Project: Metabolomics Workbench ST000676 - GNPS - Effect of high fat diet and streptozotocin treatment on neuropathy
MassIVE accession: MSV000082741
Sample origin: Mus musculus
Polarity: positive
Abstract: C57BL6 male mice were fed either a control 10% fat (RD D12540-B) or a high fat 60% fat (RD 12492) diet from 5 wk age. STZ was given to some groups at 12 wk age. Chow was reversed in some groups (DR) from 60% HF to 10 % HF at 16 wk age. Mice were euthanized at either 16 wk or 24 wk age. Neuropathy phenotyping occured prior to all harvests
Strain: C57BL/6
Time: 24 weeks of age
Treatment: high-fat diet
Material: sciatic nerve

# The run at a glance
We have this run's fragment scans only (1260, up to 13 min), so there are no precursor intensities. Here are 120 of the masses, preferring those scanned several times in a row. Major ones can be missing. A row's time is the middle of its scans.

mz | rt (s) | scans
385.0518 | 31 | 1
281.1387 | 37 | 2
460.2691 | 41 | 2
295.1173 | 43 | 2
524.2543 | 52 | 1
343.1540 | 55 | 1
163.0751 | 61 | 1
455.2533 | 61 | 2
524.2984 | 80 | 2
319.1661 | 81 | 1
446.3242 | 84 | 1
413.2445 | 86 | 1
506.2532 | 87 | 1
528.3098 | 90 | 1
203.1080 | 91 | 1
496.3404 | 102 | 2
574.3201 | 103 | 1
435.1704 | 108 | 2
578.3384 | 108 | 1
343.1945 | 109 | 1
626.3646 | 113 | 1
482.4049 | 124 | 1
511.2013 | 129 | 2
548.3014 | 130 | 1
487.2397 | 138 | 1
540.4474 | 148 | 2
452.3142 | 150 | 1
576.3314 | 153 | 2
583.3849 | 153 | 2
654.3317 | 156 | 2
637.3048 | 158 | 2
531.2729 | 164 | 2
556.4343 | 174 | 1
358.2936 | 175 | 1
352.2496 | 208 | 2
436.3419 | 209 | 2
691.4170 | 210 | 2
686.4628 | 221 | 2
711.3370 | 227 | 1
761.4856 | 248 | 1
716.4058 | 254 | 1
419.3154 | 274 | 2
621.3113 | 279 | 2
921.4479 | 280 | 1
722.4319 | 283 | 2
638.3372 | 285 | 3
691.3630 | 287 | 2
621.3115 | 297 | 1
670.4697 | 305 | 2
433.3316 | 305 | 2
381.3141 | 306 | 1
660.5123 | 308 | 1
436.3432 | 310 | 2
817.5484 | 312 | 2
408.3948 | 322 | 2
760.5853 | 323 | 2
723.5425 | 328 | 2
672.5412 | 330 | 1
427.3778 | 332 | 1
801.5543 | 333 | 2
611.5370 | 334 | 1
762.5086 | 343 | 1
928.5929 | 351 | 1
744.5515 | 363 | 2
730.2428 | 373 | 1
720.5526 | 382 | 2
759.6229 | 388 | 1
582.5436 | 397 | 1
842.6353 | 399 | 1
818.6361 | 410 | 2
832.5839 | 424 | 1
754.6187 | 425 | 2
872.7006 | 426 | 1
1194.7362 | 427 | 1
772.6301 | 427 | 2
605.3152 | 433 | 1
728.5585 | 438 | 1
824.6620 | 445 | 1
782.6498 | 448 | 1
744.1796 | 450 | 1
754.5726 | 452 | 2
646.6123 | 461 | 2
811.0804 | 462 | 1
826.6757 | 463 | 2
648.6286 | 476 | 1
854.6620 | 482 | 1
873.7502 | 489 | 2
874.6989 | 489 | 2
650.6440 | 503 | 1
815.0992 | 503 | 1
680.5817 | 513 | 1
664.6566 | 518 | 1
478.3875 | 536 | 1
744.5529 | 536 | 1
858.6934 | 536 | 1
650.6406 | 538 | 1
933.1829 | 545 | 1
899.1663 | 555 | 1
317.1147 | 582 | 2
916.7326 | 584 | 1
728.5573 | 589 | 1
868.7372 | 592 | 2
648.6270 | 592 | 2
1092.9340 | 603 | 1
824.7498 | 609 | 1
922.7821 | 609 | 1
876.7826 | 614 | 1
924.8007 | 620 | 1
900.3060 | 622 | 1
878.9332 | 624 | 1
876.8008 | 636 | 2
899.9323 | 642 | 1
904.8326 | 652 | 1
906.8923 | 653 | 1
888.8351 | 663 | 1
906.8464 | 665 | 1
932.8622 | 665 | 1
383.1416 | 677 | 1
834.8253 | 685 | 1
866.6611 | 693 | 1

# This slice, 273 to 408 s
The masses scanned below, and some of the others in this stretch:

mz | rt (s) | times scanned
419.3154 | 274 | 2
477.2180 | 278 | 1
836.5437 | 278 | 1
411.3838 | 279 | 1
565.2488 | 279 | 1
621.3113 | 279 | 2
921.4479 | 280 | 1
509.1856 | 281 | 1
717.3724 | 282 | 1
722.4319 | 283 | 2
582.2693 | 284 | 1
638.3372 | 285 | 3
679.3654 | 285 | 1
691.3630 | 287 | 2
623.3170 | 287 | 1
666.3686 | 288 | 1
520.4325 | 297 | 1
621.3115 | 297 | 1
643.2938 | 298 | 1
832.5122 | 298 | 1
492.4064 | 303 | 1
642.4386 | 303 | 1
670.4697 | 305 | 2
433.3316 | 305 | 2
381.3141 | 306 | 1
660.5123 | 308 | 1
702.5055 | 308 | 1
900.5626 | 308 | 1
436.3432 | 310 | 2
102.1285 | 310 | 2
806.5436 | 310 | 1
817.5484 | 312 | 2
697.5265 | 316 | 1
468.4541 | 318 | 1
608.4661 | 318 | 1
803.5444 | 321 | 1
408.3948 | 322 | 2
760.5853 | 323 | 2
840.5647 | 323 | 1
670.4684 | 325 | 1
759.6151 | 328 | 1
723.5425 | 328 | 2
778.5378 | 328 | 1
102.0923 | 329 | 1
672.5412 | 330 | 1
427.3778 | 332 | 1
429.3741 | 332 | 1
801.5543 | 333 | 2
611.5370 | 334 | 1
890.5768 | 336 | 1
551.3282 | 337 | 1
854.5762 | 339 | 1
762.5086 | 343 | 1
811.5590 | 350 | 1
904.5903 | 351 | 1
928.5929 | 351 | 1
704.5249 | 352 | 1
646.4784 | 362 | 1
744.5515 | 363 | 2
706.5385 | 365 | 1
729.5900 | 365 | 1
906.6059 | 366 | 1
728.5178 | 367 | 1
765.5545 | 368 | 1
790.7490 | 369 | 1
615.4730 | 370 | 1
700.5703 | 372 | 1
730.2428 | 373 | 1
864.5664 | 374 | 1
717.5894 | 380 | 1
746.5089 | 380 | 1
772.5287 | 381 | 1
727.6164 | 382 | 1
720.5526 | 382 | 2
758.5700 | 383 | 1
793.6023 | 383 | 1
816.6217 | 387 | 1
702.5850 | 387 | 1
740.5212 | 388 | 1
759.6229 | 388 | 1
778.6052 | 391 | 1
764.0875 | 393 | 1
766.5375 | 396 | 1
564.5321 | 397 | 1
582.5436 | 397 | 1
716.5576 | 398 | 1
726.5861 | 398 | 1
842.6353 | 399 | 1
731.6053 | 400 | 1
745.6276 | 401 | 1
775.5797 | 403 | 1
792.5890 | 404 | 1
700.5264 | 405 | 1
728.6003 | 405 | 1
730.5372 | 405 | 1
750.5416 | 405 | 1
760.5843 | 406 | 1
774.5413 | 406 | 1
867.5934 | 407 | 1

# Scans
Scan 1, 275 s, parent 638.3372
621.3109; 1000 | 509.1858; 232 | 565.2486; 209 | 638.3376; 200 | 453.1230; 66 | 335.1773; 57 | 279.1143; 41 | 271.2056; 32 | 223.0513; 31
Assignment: Ion formula probably C33H54NO7P2+.
Fragment ions:
- 279.1143: C15H20O3P+
- 335.1773: C19H28O3P+
- 453.1230: C21H27O7P2+
- 509.1858: C25H35O7P2+
- 565.2486: C29H43O7P2+ loss of C4H11N
- 621.3109: C33H51O7P2+ loss of NH3
- 638.3376: C33H54NO7P2+ precursor
Possible structures for C33H50O7P2 [M+NH4]+ (probability):
- CC(C)(C)c1ccc(OP2OCC3(CO2)COP(=O)(Oc2ccc(C(C)(C)C)cc2C(C)(C)C)OC3)c(C(C)(C)C)c1 0.39
- something else 0.61

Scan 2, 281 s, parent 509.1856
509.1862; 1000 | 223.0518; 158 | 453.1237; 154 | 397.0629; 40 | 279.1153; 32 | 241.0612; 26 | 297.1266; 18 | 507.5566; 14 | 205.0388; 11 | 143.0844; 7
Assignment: Reads as metal adduct ion.

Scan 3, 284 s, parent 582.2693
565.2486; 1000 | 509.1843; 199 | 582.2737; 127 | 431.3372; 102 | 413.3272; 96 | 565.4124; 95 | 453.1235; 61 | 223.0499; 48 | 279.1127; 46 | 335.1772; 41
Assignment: Ion formula probably C29H46NO7P2+.
Fragment ions:
- 223.0499: C4H17O6P2+
- 279.1127: C8H25O6P2+
- 335.1772: C19H28O3P+
- 453.1235: C21H27O7P2+
- 509.1843: C25H35O7P2+ loss of C4H11N
- 565.2486: C29H43O7P2+ loss of NH3
- 582.2737: C29H46NO7P2+ precursor

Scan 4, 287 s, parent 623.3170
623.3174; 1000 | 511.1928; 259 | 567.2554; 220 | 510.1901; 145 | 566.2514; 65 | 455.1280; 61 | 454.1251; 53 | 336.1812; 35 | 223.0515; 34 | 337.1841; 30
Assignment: Ion formula probably C33H51O7P2+. What was isolated is the M+2 isotope of that ion.

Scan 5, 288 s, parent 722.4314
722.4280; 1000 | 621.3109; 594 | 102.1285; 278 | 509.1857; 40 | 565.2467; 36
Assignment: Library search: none. Formula candidates: C35H64NO14+, score 0.58. Under C35H64NO14+: assigned ions: 621.3109 C29H49O14+, 565.2467 C25H41O14+, 509.1857 C21H33O14+.

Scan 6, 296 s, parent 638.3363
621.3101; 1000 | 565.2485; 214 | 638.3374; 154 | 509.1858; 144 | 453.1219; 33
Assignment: Ion formula probably C33H54NO7P2+.
Fragment ions:
- 509.1858: C25H35O7P2+
- 565.2485: C29H43O7P2+ loss of C4H11N
- 621.3101: C33H51O7P2+ loss of NH3
- 638.3374: C33H54NO7P2+ precursor
Possible structures for C33H50O7P2 [M+NH4]+ (probability):
- CC(C)(C)c1ccc(OP2OCC3(CO2)COP(=O)(Oc2ccc(C(C)(C)C)cc2C(C)(C)C)OC3)c(C(C)(C)C)c1 0.39
- something else 0.61

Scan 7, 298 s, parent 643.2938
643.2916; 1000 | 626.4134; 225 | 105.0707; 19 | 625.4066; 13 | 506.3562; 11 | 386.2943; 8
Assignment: The ion is C33H50NaO7P2+. This ion alone may not settle the call.

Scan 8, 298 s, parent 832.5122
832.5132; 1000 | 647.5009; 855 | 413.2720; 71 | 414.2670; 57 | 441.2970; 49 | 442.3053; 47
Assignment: Level 3: PS 40:8 | C46H74NO10P | [M+H]+.
Fragment ions:
- 441.2970: C21H46O7P+
- 832.5132: C46H75NO10P+ precursor

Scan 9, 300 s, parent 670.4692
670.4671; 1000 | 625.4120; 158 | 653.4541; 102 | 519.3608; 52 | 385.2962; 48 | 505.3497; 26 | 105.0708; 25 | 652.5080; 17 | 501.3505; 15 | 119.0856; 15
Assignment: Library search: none. No formula scored well. Neutral losses: C2H7N to 625.4120. Fragments with one fitting formula: 119.0856 C9H11+, 105.0708 C8H9+.

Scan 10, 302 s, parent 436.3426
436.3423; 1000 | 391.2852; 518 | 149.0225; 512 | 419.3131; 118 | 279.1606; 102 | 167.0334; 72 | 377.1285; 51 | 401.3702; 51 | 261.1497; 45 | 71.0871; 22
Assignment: The ion is C26H46NO4+. A better scan would help confirm this.
Fragment ions:
- 167.0334: C8H7O4+
- 279.1606: C16H23O4+
- 391.2852: C24H39O4+ loss of C2H7N
- 436.3423: C26H46NO4+ precursor
Possible structures for C26H42O4 [M+NH4]+ (probability):
- Diisononyl phthalate, CC(C)CCCCCCOC(=O)c1ccccc1C(=O)OCCCCCCC(C)C 0.26
- Dinonyl phthalate, CCCCCCCCCOC(=O)c1ccccc1C(=O)OCCCCCCCCC 0.06
- Octyl decyl phthalate, CCCCCCCCCCOC(=O)c1ccccc1C(=O)OCCCCCCCC 0.05
- 2-(11-methylheptadecoxycarbonyl)benzoic acid, CCCCCCC(C)CCCCCCCCCCOC(=O)c1ccccc1C(=O)O 0.03
- something else 0.60

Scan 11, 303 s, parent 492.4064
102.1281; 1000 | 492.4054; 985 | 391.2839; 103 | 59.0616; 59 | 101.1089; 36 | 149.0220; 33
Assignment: Ion formula probably C30H54NO4+.
Fragment ions:
- 391.2839: C24H39O4+
- 492.4054: C30H54NO4+ precursor

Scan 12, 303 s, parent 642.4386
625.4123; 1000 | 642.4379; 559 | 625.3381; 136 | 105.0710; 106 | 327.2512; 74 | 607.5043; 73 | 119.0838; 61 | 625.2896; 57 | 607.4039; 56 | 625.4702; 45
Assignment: Ion formula probably C37H61N3O4P+. A better scan would help confirm this.
Fragment ions:
- 105.0710: C8H9+
- 607.4039: C37H56N2O3P+ loss of H2O + NH3
- 625.4123: C37H58N2O4P+ loss of NH3
- 642.4379: C37H61N3O4P+ precursor

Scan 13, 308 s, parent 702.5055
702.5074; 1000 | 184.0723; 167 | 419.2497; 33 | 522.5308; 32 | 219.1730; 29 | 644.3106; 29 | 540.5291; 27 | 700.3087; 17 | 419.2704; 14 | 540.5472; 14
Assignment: Lipid: PC 30:2 (C38H72NO8P, [M+H]+).

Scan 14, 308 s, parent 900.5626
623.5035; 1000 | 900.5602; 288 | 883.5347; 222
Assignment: C47H83NO13P+; most likely C47H79O13P as [M+NH4]+. No structure assigned. Likely class: Glycerophospholipids.
Fragment ions:
- 883.5347: C47H80O13P+ loss of NH3
- 900.5602: C47H83NO13P+ precursor

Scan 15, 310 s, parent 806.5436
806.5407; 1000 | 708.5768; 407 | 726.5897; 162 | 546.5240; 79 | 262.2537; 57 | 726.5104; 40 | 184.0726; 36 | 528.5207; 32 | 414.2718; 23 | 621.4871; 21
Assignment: Tentatively the lipid SHexCer 36:2;O2 (C42H79NO11S, [M+H]+).
Fragment ions:
- 262.2537: C18H32N+
- 414.2718: C18H40NO9+
- 528.5207: C33H70NOS+
- 546.5240: C36H68NO2+
- 621.4871: C41H65O4+
- 708.5768: C42H78NO7+ loss of H2O4S
- 726.5897: C42H80NO8+ loss of SO3
- 806.5407: C42H80NO11S+ precursor

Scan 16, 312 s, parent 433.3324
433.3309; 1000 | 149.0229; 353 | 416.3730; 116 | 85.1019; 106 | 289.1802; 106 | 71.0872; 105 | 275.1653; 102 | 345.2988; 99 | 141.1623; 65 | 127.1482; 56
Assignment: C27H45O4+; most likely C27H44O4 as [M+H]+. No structure assigned. Likely class: Benzene and substituted derivatives.
Fragment ions:
- 85.1019: C6H13+
- 127.1482: C9H19+
- 149.0229: C8H5O3+
- 275.1653: C17H23O3+
- 289.1802: C18H25O3+
- 345.2988: C20H41O4+ loss of C7H4
- 433.3309: C27H45O4+ precursor

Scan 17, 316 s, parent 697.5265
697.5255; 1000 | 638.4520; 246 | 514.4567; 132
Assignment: Likely the lipid SM 32:1;O2 (C37H75N2O6P, [M+Na]+).
Fragment ions:
- 638.4520: C34H66NNaO6P+ loss of C3H9N
- 697.5255: C37H75N2NaO6P+ precursor

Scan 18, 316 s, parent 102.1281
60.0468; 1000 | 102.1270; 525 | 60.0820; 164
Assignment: Ion formula probably C6H16N+.

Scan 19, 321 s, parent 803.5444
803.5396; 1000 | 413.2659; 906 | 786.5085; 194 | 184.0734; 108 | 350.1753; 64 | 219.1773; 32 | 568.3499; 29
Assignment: Ion formula probably C48H76NaO8+.
Fragment ions:
- 413.2659: C24H38NaO4+
- 803.5396: C48H76NaO8+ precursor

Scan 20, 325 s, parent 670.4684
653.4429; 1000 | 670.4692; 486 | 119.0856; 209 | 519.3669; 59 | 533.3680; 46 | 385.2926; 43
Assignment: C40H64NO7+; most likely C40H60O7 as [M+NH4]+. No structure assigned.
Fragment ions:
- 119.0856: C9H11+
- 519.3669: C31H51O6+
- 653.4429: C40H61O7+ loss of NH3
- 670.4692: C40H64NO7+ precursor

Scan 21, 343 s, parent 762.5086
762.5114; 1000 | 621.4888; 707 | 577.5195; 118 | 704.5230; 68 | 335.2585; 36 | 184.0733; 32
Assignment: [M+H]+ of PE 38:7, C43H72NO8P (rule-based lipid annotation).
Fragment ions:
- 335.2585: C21H35O3+
- 577.5195: C37H69O4+
- 621.4888: C41H65O4+
- 762.5114: C43H73NO8P+ precursor

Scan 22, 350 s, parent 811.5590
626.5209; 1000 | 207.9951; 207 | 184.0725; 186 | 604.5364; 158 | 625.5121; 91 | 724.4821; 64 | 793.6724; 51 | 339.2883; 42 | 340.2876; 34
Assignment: Ion formula probably C44H80N2O9P+. This ion alone may not settle the call.
Fragment ions:
- 339.2883: C21H39O3+

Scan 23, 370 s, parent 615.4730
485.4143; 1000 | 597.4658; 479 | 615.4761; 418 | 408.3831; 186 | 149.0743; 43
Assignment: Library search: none. Formula candidates: C37H63N2O5+, score 0.83. Top candidate: [M+H]+ of C37H62N2O5. Under C37H63N2O5+: fragments: 597.4658 C37H61N2O4+, 485.4143 C36H53+, 408.3831 C26H50NO2+. Neutral losses: H2O to 597.4658.

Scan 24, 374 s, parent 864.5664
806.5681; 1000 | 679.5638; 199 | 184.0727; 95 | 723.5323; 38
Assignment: Ion formula probably C46H84NNaO10P+. This ion alone may not settle the call.

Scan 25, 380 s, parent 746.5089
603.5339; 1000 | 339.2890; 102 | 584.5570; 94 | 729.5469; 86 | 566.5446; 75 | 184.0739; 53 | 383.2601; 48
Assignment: Ion formula probably C43H73NO7P+. This ion alone may not settle the call.
Fragment ions:
- 184.0739: C5H15NO4P+
- 339.2890: C21H39O3+
- 383.2601: C25H35O3+
- 603.5339: C39H71O4+

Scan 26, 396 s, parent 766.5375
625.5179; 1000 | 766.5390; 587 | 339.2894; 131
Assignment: Fragments are those of a phosphatidylethanolamine. Mass fits PE 38:5, C43H76NO8P, as [M+H]+.
Fragment ions:
- 339.2894: C21H39O3+
- 766.5390: C43H77NO8P+ precursor

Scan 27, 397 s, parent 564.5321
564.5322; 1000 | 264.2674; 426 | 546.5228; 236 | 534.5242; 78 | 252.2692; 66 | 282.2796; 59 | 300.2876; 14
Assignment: ceramide; Cer 18:1;O2/18:1; C36H69NO3; [M+H]+.
Fragment ions:
- 252.2692: C17H34N+
- 282.2796: C18H36NO+
- 534.5242: C35H68NO2+ loss of CH2O
- 546.5228: C36H68NO2+ loss of H2O
- 564.5322: C36H70NO3+ precursor

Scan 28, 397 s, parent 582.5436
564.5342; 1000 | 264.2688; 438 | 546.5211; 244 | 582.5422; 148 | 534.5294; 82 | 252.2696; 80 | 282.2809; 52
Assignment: Lipid Cer 36:1;O3 (C36H71NO4, [M+H]+); chains and positions are not fixed.
Fragment ions:
- 252.2696: C17H34N+
- 264.2688: C18H34N+
- 282.2809: C18H36NO+
- 564.5342: C36H70NO3+ loss of H2O
- 582.5422: C36H72NO4+ precursor

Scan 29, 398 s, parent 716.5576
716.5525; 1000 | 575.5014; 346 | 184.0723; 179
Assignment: ether phosphatidylcholine; PC O-32:2; C40H78NO7P; [M+H]+.
Fragment ions:
- 575.5014: C37H67O4+
- 716.5525: C40H79NO7P+ precursor

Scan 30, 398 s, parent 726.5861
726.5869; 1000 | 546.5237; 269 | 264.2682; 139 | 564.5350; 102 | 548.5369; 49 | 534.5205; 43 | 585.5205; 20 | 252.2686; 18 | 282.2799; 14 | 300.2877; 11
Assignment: hexosylceramide; HexCer 18:1;O2/18:1; C42H79NO8; [M+H]+.
Fragment ions:
- 252.2686: C17H34N+
- 264.2682: C18H34N+
- 282.2799: C18H36NO+
- 546.5237: C36H68NO2+
- 564.5350: C36H70NO3+
- 726.5869: C42H80NO8+ precursor

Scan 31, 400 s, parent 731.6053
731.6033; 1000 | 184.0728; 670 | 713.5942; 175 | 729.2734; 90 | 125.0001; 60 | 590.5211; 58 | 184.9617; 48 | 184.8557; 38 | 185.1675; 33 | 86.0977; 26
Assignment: Fragments are those of a sphingomyelin. Mass fits SM 36:1;O2, C41H83N2O6P, as [M+H]+.
Fragment ions:
- 125.0001: C2H6O4P+
- 184.0728: C5H15NO4P+
- 713.5942: C41H82N2O5P+ loss of H2O
- 731.6033: C41H84N2O6P+ precursor

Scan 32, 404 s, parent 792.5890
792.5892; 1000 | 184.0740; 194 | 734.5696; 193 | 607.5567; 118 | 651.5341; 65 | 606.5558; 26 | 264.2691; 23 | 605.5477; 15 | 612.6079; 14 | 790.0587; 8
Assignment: Lipid: PC O-38:6 (C46H82NO7P, [M+H]+).
Fragment ions:
- 184.0740: C5H15NO4P+
- 264.2691: C18H34N+
- 605.5477: C39H73O4+
- 612.6079: C42H78NO+
- 792.5892: C46H83NO7P+ precursor

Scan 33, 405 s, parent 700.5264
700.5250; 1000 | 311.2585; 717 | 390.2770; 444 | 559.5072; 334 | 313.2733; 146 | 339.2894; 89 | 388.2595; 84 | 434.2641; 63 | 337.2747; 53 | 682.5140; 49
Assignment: C39H75NO7P+; most likely C39H74NO7P as [M+H]+. No structure assigned. Likely class: Glycerophospholipids.
Fragment ions:
- 311.2585: C19H35O3+
- 313.2733: C19H37O3+
- 337.2747: C21H37O3+
- 339.2894: C21H39O3+
- 388.2595: C20H39NO4P+
- 390.2770: C20H41NO4P+
- 559.5072: C37H67O3+
- 682.5140: C39H73NO6P+ loss of H2O
- 700.5250: C39H75NO7P+ precursor

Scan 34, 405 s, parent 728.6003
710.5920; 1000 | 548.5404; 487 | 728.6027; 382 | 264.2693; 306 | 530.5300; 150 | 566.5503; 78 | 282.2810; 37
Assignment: [M+H]+ of HexCer 18:1;O2/18:0, C42H81NO8 (rule-based lipid annotation).
Fragment ions:
- 264.2693: C18H34N+
- 530.5300: C36H68NO+
- 548.5404: C36H70NO2+
- 566.5503: C36H72NO3+
- 710.5920: C42H80NO7+ loss of H2O
- 728.6027: C42H82NO8+ precursor

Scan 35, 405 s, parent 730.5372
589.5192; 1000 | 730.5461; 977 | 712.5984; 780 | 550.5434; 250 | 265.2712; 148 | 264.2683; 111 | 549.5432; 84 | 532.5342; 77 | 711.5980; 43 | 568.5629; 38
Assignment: phosphatidylethanolamine; PE 35:2; C40H76NO8P; [M+H]+.
Fragment ions:
- 264.2683: C18H34N+
- 589.5192: C38H69O4+
- 730.5461: C40H77NO8P+ precursor

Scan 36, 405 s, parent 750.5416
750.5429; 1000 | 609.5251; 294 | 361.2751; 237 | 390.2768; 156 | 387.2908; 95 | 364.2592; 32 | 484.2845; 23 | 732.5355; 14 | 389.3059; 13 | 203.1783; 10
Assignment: C43H77NO7P+; most likely C43H76NO7P as [M+H]+. No structure assigned. Likely class: Glycerophospholipids.
Fragment ions:
- 361.2751: C23H37O3+
- 387.2908: C25H39O3+
- 389.3059: C25H41O3+
- 390.2768: C20H41NO4P+
- 484.2845: C25H43NO6P+
- 609.5251: C41H69O3+
- 732.5355: C43H75NO6P+ loss of H2O
- 750.5429: C43H77NO7P+ precursor

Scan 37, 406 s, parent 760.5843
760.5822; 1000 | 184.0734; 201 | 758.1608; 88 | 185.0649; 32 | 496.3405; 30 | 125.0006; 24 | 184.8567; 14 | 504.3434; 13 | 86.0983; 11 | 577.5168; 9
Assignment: Lipid: PC 34:1 (C42H82NO8P, [M+H]+).
Fragment ions:
- 125.0006: C2H6O4P+
- 184.0734: C5H15NO4P+
- 496.3405: C24H51NO7P+
- 504.3434: C26H51NO6P+
- 577.5168: C37H69O4+
- 760.5822: C42H83NO8P+ precursor

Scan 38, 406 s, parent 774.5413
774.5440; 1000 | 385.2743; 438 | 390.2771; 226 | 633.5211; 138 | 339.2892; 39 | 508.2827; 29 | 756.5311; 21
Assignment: C45H77NO7P+; most likely C45H76NO7P as [M+H]+. No structure assigned. Likely class: Glycerophospholipids.
Fragment ions:
- 339.2892: C21H39O3+
- 385.2743: C25H37O3+
- 390.2771: C20H41NO4P+
- 508.2827: C27H43NO6P+
- 756.5311: C45H75NO6P+ loss of H2O
- 774.5440: C45H77NO7P+ precursor

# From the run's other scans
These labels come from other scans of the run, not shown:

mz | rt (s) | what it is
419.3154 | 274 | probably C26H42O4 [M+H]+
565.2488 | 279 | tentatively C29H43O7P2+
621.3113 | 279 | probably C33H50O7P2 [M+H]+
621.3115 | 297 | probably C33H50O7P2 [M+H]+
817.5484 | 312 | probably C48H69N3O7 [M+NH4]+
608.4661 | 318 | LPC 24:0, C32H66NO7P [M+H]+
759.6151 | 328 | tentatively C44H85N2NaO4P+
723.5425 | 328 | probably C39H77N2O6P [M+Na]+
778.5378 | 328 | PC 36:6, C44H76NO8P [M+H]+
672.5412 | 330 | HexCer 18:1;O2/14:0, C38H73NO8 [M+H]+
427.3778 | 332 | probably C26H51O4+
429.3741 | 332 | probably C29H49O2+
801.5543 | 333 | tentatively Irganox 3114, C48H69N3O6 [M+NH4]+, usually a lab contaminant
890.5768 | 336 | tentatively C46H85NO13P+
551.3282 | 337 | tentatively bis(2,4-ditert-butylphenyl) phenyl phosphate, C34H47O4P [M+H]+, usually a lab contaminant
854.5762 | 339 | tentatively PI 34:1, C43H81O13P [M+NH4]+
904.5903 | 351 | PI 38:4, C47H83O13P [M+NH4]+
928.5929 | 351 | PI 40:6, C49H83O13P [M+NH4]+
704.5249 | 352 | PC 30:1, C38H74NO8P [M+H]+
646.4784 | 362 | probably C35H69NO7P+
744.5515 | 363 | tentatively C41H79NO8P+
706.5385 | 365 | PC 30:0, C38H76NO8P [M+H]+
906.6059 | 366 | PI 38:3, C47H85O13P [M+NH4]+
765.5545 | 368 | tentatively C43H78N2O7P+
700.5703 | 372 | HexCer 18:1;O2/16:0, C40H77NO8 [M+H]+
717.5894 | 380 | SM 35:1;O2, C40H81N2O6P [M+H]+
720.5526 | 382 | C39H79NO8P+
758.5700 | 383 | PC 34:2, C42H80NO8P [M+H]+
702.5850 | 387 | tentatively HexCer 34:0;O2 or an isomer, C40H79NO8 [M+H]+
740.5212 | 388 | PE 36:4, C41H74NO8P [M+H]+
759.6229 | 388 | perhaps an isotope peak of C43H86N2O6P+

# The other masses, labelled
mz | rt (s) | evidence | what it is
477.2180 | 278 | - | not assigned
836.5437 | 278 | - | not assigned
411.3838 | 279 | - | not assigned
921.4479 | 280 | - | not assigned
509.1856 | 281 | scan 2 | probably a metal adduct ion
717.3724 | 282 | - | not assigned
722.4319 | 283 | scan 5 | not assigned
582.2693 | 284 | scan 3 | tentatively C29H46NO7P2+
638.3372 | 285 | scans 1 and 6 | tentatively C33H54NO7P2+
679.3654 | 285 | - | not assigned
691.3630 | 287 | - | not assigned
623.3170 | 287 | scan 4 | perhaps an isotope peak of C33H51O7P2+
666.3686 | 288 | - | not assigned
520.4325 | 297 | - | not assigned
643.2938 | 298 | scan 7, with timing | probably [M+Na]+ of the molecule that gives 621.3115 (C33H50O7P2)
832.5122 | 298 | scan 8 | PS 40:8, C46H74NO10P [M+H]+
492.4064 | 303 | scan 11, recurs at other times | tentatively C30H54NO4+ (perhaps background, or a peak's tail)
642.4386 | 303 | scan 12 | tentatively C37H61N3O4P+
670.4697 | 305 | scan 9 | not assigned
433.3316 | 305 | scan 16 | probably C27H44O4 [M+H]+
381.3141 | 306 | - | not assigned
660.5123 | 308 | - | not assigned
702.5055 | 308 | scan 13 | PC 30:2, C38H72NO8P [M+H]+
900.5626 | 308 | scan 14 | probably C47H79O13P [M+NH4]+
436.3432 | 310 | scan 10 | probably C26H46NO4+
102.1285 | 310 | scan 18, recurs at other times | tentatively C6H16N+ (perhaps background, or a peak's tail)
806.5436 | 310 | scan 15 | tentatively SHexCer 36:2;O2, C42H79NO11S [M+H]+
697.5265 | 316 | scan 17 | likely SM 32:1;O2, C37H75N2O6P [M+Na]+
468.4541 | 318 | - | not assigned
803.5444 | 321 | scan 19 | tentatively C48H76NaO8+
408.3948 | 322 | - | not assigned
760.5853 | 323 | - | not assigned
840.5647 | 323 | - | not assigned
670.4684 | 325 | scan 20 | probably C40H60O7 [M+NH4]+
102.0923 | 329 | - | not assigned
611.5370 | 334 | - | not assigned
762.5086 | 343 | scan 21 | PE 38:7, C43H72NO8P [M+H]+
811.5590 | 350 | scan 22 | tentatively C44H80N2O9P+
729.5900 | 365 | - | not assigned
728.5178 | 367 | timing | probably [M+Na]+ of the molecule that gives 706.5385 (PC 30:0)
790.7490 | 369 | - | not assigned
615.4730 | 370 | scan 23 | not assigned
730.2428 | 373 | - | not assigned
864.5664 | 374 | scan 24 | tentatively C46H84NNaO10P+
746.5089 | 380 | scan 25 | tentatively C43H73NO7P+
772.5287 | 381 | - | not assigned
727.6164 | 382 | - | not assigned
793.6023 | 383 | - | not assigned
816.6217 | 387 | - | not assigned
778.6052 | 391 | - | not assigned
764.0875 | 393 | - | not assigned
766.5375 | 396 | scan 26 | PE 38:5, C43H76NO8P [M+H]+
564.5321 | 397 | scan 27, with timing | Cer 18:1;O2/18:1, C36H69NO3 [M+H]+, though it may just be [M+H-H2O]+ of the molecule that gives 582.5436 (Cer 36:1;O3)
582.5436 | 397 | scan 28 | Cer 36:1;O3, C36H71NO4 [M+H]+
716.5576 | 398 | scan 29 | PC O-32:2, C40H78NO7P [M+H]+
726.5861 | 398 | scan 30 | HexCer 18:1;O2/18:1, C42H79NO8 [M+H]+
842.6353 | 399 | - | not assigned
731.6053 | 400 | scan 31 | SM 36:1;O2, C41H83N2O6P [M+H]+
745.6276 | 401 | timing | probably [M+NH4]+ of the molecule that gives 728.6003 (HexCer 18:1;O2/18:0)
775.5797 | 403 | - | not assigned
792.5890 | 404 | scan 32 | PC O-38:6, C46H82NO7P [M+H]+
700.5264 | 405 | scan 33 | probably C39H74NO7P [M+H]+
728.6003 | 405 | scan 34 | HexCer 18:1;O2/18:0, C42H81NO8 [M+H]+
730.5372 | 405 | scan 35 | PE 35:2, C40H76NO8P [M+H]+
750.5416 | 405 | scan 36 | probably C43H76NO7P [M+H]+
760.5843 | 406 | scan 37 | PC 34:1, C42H82NO8P [M+H]+
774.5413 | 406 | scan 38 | probably C45H76NO7P [M+H]+
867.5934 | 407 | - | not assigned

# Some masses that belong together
- At 297 s, 2 masses probably come from one molecule, C33H50O7P2: 621.3115 [M+H]+ and 643.2938 [M+Na]+.
- At 365 s, 2 masses probably come from one molecule, PC 30:0 (C38H76NO8P): 706.5385 [M+H]+ and 728.5178 [M+Na]+.
- At 405 s, 2 masses probably come from one molecule, HexCer 18:1;O2/18:0 (C42H81NO8): 728.6003 [M+H]+ and 745.6276 [M+NH4]+.